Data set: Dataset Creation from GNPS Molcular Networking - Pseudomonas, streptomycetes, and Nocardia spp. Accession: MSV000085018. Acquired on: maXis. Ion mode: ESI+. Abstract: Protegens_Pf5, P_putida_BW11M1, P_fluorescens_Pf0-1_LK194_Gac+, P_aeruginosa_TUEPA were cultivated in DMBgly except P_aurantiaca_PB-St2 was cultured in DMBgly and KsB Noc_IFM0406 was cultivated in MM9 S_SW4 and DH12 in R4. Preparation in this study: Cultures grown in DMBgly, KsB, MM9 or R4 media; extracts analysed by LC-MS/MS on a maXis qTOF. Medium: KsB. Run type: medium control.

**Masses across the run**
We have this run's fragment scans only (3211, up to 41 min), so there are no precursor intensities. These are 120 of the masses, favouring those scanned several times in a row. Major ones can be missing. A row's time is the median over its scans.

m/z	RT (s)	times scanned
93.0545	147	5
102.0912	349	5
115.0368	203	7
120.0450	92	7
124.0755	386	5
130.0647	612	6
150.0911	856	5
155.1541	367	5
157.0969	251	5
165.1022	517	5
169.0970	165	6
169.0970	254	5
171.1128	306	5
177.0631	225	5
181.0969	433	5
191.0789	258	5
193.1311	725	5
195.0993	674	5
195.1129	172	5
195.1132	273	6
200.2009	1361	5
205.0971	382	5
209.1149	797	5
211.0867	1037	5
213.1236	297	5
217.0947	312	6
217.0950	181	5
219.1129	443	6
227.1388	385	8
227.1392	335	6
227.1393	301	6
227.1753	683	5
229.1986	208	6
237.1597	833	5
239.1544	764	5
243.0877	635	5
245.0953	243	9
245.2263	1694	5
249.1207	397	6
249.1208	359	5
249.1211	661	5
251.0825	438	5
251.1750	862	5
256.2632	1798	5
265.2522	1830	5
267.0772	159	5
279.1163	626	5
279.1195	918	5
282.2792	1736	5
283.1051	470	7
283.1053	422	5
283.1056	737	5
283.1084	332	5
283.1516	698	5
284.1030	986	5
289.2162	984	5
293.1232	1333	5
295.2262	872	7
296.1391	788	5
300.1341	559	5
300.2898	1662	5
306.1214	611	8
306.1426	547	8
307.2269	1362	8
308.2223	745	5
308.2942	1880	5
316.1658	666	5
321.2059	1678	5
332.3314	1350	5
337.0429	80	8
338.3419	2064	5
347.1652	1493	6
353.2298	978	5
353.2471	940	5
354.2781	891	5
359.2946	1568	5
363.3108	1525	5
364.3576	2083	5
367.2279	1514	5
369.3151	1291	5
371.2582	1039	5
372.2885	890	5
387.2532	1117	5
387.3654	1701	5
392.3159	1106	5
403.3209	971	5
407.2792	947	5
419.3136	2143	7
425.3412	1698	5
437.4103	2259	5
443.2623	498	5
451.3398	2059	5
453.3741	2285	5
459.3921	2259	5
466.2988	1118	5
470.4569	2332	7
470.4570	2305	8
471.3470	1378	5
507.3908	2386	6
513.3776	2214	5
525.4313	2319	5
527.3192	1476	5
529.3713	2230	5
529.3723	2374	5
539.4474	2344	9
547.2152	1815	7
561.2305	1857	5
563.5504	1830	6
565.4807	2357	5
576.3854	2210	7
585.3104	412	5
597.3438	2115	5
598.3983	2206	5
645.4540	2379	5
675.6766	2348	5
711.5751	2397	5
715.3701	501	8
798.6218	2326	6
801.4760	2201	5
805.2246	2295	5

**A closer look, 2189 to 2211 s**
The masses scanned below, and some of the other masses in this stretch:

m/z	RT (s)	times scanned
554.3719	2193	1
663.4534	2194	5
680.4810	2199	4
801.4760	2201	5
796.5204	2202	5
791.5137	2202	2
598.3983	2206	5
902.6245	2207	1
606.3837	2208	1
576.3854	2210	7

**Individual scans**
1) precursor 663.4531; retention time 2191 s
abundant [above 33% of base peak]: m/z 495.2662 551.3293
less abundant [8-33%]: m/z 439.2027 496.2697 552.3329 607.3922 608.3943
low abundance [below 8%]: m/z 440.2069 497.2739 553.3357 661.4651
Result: C42H63O4P, seen as [M+H]+. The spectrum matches Tris(2,4-di-tert-butylphenyl)phosphate, CC(C)(C)c1ccc(OP(=O)(Oc2ccc(C(C)(C)C)cc2C(C)(C)C)Oc2ccc(C(C)(C)C)cc2C(C)(C)C)c(C(C)(C)C)c1 (MSI level 2). Class: Organic phosphoric acids and derivatives.
Fragment ions: 607.3922: C38H56O4P+ (loss of C4H8); 551.3293: C34H48O4P+; 495.2662: C30H40O4P+; 439.2027: C26H32O4P+

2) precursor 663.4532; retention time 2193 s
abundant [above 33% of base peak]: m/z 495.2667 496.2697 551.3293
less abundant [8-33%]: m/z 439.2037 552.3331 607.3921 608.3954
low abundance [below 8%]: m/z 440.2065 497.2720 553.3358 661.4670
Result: Tris(2,4-di-tert-butylphenyl)phosphate, C42H63O4P, [M+H]+, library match (level 2). SMILES CC(C)(C)c1ccc(OP(=O)(Oc2ccc(C(C)(C)C)cc2C(C)(C)C)Oc2ccc(C(C)(C)C)cc2C(C)(C)C)c(C(C)(C)C)c1. Class: Organic phosphoric acids and derivatives.
Fragment ions: 607.3921: C38H56O4P+ (loss of C4H8); 551.3293: C34H48O4P+; 495.2667: C30H40O4P+; 439.2037: C26H32O4P+

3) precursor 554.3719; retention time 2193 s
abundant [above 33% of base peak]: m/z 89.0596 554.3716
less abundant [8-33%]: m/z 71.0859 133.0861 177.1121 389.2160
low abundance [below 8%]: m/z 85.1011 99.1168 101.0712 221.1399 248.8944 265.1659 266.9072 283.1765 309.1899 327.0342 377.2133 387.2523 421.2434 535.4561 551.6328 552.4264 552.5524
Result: By mass alone: 133.0861 C6H13O3+, 101.0712 C4H9N2O+, 99.1168 C7H15+, 89.0596 C4H9O2+, 85.1011 C6H13+, 71.0859 C5H11+. Possible markers: 133.0861 (polyethylene glycol unit), 89.0596 (polyethylene glycol unit).

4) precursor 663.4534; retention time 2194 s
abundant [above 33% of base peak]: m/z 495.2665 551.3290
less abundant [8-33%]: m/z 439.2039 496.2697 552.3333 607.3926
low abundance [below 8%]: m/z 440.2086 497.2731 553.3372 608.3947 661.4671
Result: [M+H]+, C42H63O4P, CC(C)(C)c1ccc(OP(=O)(Oc2ccc(C(C)(C)C)cc2C(C)(C)C)Oc2ccc(C(C)(C)C)cc2C(C)(C)C)c(C(C)(C)C)c1, Tris(2,4-di-tert-butylphenyl)phosphate [level 2]. Class: Organic acids and derivatives / Organic phosphoric acids and derivatives.
Fragment ions: 607.3926: C38H56O4P+ (loss of C4H8); 551.3290: C34H48O4P+; 495.2665: C30H40O4P+; 439.2039: C26H32O4P+

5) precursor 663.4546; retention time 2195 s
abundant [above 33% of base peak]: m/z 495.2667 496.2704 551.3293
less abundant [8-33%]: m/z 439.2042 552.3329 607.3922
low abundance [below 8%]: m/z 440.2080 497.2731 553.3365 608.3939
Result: Tris(2,4-di-tert-butylphenyl)phosphate, C42H63O4P, [M+H]+, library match (level 2). SMILES CC(C)(C)c1ccc(OP(=O)(Oc2ccc(C(C)(C)C)cc2C(C)(C)C)Oc2ccc(C(C)(C)C)cc2C(C)(C)C)c(C(C)(C)C)c1 A positional isomer or stereoisomer could give the same spectrum. Belongs to Organic acids and derivatives / Organic phosphoric acids and derivatives.
Fragment ions: 607.3922: C38H56O4P+ (loss of C4H8); 551.3293: C34H48O4P+; 495.2667: C30H40O4P+; 439.2042: C26H32O4P+

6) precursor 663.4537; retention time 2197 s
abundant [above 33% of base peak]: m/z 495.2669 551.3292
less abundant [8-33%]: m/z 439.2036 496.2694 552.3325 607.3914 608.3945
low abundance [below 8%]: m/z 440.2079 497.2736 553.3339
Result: [M+H]+, C42H63O4P, CC(C)(C)c1ccc(OP(=O)(Oc2ccc(C(C)(C)C)cc2C(C)(C)C)Oc2ccc(C(C)(C)C)cc2C(C)(C)C)c(C(C)(C)C)c1, Tris(2,4-di-tert-butylphenyl)phosphate [level 2] Stereochemistry is not determined. (Organic acids and derivatives / Organic phosphoric acids and derivatives).
Fragment ions: 607.3914: C38H56O4P+ (loss of C4H8); 551.3292: C34H48O4P+; 495.2669: C30H40O4P+; 439.2036: C26H32O4P+

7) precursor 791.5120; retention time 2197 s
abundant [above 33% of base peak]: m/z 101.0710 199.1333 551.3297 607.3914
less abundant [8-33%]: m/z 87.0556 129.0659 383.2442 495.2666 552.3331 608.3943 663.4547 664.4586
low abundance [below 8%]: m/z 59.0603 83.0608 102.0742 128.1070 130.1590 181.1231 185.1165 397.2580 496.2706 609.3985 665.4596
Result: By mass alone: 130.1590 C8H20N+, 129.0659 C5H9N2O2+, 101.0710 C4H9N2O+, 87.0556 C3H7N2O+, 59.0603 C2H7N2+.

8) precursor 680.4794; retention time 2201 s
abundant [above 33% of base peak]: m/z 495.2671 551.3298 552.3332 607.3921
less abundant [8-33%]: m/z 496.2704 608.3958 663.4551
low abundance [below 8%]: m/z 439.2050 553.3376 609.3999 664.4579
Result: Elutes with scan 1, and together they fit one molecule, C42H63O4P, as [M+H]+ there and [M+NH4]+ here. [M+NH4]+ of C42H63O4P, probably Tris(2,4-di-tert-butylphenyl)phosphate, CC(C)(C)c1ccc(OP(=O)(Oc2ccc(C(C)(C)C)cc2C(C)(C)C)Oc2ccc(C(C)(C)C)cc2C(C)(C)C)c(C(C)(C)C)c1. (p = 0.80). Likely class: Organic phosphoric acids and derivatives.
Chance of each structure for C42H63O4P [M+NH4]+: Tris(2,4-di-tert-butylphenyl)phosphate, CC(C)(C)c1ccc(OP(=O)(Oc2ccc(C(C)(C)C)cc2C(C)(C)C)Oc2ccc(C(C)(C)C)cc2C(C)(C)C)c(C(C)(C)C)c1, p=0.80; not listed, p=0.20
Fragment ions: 663.4551: C42H64O4P+ (loss of NH3); 607.3921: C38H56O4P+ (loss of C4H11N); 551.3298: C34H48O4P+; 495.2671: C30H40O4P+; 439.2050: C26H32O4P+

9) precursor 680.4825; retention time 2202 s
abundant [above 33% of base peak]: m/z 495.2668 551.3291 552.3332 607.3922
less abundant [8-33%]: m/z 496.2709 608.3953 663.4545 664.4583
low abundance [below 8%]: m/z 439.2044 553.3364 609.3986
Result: Appears at about the same time as scan 1, and the two masses fit one molecule, C42H63O4P, as [M+H]+ there and [M+NH4]+ here. [M+NH4]+ of C42H63O4P, probably Tris(2,4-di-tert-butylphenyl)phosphate, CC(C)(C)c1ccc(OP(=O)(Oc2ccc(C(C)(C)C)cc2C(C)(C)C)Oc2ccc(C(C)(C)C)cc2C(C)(C)C)c(C(C)(C)C)c1. (p = 0.80). Likely class: Organic phosphoric acids and derivatives.
Chance of each structure for C42H63O4P [M+NH4]+: Tris(2,4-di-tert-butylphenyl)phosphate, CC(C)(C)c1ccc(OP(=O)(Oc2ccc(C(C)(C)C)cc2C(C)(C)C)Oc2ccc(C(C)(C)C)cc2C(C)(C)C)c(C(C)(C)C)c1, p=0.80; not listed, p=0.20
Fragment ions: 663.4545: C42H64O4P+ (loss of NH3); 607.3922: C38H56O4P+ (loss of C4H11N); 551.3291: C34H48O4P+; 495.2668: C30H40O4P+; 439.2044: C26H32O4P+

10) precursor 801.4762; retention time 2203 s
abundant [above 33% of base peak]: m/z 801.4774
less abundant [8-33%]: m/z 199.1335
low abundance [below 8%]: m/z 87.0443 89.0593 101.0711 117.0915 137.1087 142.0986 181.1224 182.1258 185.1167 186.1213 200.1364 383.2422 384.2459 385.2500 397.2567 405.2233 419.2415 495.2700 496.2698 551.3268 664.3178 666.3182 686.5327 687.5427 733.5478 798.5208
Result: [M+Na]+ of C43H70O12; a weak lead is CCC1CC2CCC(O2)C(C)C(=O)OC(C)CC2CCC(O2)C(C)C(=O)OC(C(C)C)CC2CCC(O2)C(C)C(=O)OC(C)CC2CCC(O2)C(C)C(=O)O1 or something close to it. (p = 0.52). Likely class: Macrolides and analogues. This ion alone may not settle the call.
Fragment ions: 801.4774: C43H70NaO12+ (precursor); 496.2698: C26H40O9+•; 419.2415: C22H36NaO6+; 405.2233: C30H29O+; 397.2567: C20H38NaO6+; 385.2500: C26H34NaO+; 384.2459: C28H32O+•; 199.1335: C11H19O3+; 185.1167: C10H17O3+; 181.1224: C11H17O2+; 117.0915: C6H13O2+; 87.0443: C4H7O2+

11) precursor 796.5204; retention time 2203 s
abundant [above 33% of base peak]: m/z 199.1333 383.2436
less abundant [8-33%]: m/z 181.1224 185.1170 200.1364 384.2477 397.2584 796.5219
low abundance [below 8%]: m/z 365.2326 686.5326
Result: Appears at about the same time as scan 10, and together they fit one molecule, C43H70O12, as [M+Na]+ there and [M+NH4]+ here. [M+NH4]+ of C43H70O12; a weak lead is CCC1CC2CCC(O2)C(C)C(=O)OC(C)CC2CCC(O2)C(C)C(=O)OC(C(C)C)CC2CCC(O2)C(C)C(=O)OC(C)CC2CCC(O2)C(C)C(=O)O1 or something close to it. (p = 0.52). Likely class: Macrolides and analogues.
Fragment ions: 796.5219: C43H74NO12+ (precursor); 397.2584: C22H37O6+; 383.2436: C21H35O6+; 365.2326: C21H33O5+; 199.1333: C11H19O3+; 185.1170: C10H17O3+; 181.1224: C11H17O2+

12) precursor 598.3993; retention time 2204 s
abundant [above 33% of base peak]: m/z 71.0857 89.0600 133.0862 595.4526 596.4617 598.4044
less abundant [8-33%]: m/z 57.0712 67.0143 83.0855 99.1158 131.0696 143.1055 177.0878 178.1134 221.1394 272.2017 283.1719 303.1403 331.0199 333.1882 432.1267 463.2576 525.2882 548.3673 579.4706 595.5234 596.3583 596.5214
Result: By mass alone: 133.0862 C6H13O3+, 89.0600 C4H9O2+, 83.0855 C6H11+, 71.0857 C5H11+. Possible markers: 133.0862 (polyethylene glycol unit), 89.0600 (polyethylene glycol unit).

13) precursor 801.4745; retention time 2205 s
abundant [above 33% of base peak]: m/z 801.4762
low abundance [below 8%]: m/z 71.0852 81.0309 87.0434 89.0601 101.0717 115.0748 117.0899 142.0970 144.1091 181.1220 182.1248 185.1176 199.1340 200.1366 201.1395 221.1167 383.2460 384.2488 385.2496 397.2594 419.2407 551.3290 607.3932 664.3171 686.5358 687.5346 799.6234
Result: Ion formula C43H70NaO12+; adduct and structure open. This ion alone may not settle the call.

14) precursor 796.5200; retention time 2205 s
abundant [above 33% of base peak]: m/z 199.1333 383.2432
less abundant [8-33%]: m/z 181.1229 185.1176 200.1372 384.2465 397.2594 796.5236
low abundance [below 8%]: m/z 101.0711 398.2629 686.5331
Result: Appears at about the same time as scan 10, and the two masses fit one molecule, C43H70O12, as [M+Na]+ there and [M+NH4]+ here. [M+NH4]+ of C43H70O12; a weak lead is CCC1CC2CCC(O2)C(C)C(=O)OC(C)CC2CCC(O2)C(C)C(=O)OC(C(C)C)CC2CCC(O2)C(C)C(=O)OC(C)CC2CCC(O2)C(C)C(=O)O1 or something close to it. (p = 0.52). Likely class: Macrolides and analogues.
Fragment ions: 796.5236: C43H74NO12+ (precursor); 397.2594: C22H37O6+; 383.2432: C21H35O6+; 199.1333: C11H19O3+; 185.1176: C10H17O3+; 181.1229: C11H17O2+

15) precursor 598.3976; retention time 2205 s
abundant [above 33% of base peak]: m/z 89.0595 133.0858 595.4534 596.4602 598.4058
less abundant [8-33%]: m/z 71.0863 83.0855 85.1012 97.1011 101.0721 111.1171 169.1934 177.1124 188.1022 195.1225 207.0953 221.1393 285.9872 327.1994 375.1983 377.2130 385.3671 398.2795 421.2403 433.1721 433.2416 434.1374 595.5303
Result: By mass alone: 111.1171 C8H15+, 97.1011 C7H13+, 89.0595 C4H9O2+, 85.1012 C6H13+, 83.0855 C6H11+, 71.0863 C5H11+. Possible markers: 89.0595 (polyethylene glycol unit).

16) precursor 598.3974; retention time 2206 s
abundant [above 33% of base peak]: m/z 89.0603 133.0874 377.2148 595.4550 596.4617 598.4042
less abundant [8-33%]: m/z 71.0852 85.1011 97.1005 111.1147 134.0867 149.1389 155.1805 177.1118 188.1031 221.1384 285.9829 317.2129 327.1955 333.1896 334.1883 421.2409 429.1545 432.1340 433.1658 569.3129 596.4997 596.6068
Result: By mass alone: 155.1805 C11H23+, 89.0603 C4H9O2+, 85.1011 C6H13+, 71.0852 C5H11+. Possible markers: 89.0603 (polyethylene glycol unit).

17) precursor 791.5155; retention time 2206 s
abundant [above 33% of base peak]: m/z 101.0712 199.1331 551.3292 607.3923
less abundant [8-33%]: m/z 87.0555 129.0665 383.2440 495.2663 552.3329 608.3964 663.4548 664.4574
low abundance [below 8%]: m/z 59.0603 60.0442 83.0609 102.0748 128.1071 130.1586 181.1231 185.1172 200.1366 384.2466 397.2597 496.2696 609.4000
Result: By mass alone: 130.1586 C8H20N+, 129.0665 C5H9N2O2+, 101.0712 C4H9N2O+, 87.0555 C3H7N2O+, 60.0442 C2H6NO+, 59.0603 C2H7N2+.

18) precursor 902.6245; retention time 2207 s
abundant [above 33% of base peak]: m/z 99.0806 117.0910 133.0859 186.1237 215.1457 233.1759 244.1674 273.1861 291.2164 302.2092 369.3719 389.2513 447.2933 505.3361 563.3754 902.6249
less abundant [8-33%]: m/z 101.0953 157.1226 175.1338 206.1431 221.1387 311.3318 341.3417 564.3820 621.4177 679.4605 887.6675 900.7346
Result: By mass alone: 157.1226 C9H17O2+, 99.0806 C6H11O+.

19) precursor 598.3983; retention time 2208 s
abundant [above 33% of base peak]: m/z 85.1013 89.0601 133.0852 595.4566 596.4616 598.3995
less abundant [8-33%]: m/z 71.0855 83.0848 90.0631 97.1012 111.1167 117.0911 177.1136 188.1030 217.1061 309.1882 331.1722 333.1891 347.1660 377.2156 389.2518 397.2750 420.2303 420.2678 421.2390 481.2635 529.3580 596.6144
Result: By mass alone: 117.0911 C6H13O2+, 111.1167 C8H15+, 97.1012 C7H13+, 89.0601 C4H9O2+, 85.1013 C6H13+, 71.0855 C5H11+. Possible markers: 89.0601 (polyethylene glycol unit).

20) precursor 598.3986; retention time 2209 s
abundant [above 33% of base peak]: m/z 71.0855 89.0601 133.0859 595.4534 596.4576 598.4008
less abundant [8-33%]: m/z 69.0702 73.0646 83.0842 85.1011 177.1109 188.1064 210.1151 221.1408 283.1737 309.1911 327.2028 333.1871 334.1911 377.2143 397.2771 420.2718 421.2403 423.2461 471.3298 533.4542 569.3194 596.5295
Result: By mass alone: 89.0601 C4H9O2+, 85.1011 C6H13+, 71.0855 C5H11+, 69.0702 C5H9+. Possible markers: 89.0601 (polyethylene glycol unit).

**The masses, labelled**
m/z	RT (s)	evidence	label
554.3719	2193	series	probably an ethoxylated polymer, one of a series 44.026 Da apart in neutral mass
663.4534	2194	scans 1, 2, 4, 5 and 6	putatively Tris(2,4-di-tert-butylphenyl)phosphate, C42H63O4P [M+H]+, usually a lab contaminant
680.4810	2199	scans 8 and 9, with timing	probably [M+NH4]+ of the molecule that gives 663.4534 (putatively Tris(2,4-di-tert-butylphenyl)phosphate), usually a lab contaminant
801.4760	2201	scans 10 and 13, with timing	probably [M+Na]+ of the molecule that gives 796.5204 (C43H70O12)
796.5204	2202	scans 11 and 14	tentatively CCC1CC2CCC(O2)C(C)C(=O)OC(C)CC2CCC(O2)C(C)C(=O)OC(C(C)C)CC2CCC(O2)C(C)C(=O)OC(C)CC2CCC(O2)C(C)C(=O)O1 or an isomer, C43H70O12 [M+NH4]+
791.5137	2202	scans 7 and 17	not assigned
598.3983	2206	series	probably an ethoxylated polymer, one of a series 44.026 Da apart in neutral mass
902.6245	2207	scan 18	not assigned
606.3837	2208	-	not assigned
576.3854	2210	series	probably an ethoxylated polymer, one of a series 44.026 Da apart in neutral mass

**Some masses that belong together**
- At 2194 s, 2 masses probably come from one molecule, putatively Tris(2,4-di-tert-butylphenyl)phosphate (C42H63O4P), usually a lab contaminant: 663.4534 [M+H]+ and 680.4810 [M+NH4]+.
- At 2202 s, 2 masses probably come from one molecule, tentatively CCC1CC2CCC(O2)C(C)C(=O)OC(C)CC2CCC(O2)C(C)C(=O)OC(C(C)C)CC2CCC(O2)C(C)C(=O)OC(C)CC2CCC(O2)C(C)C(=O)O1 or an isomer (C43H70O12): 796.5204 [M+NH4]+ and 801.4760 [M+Na]+.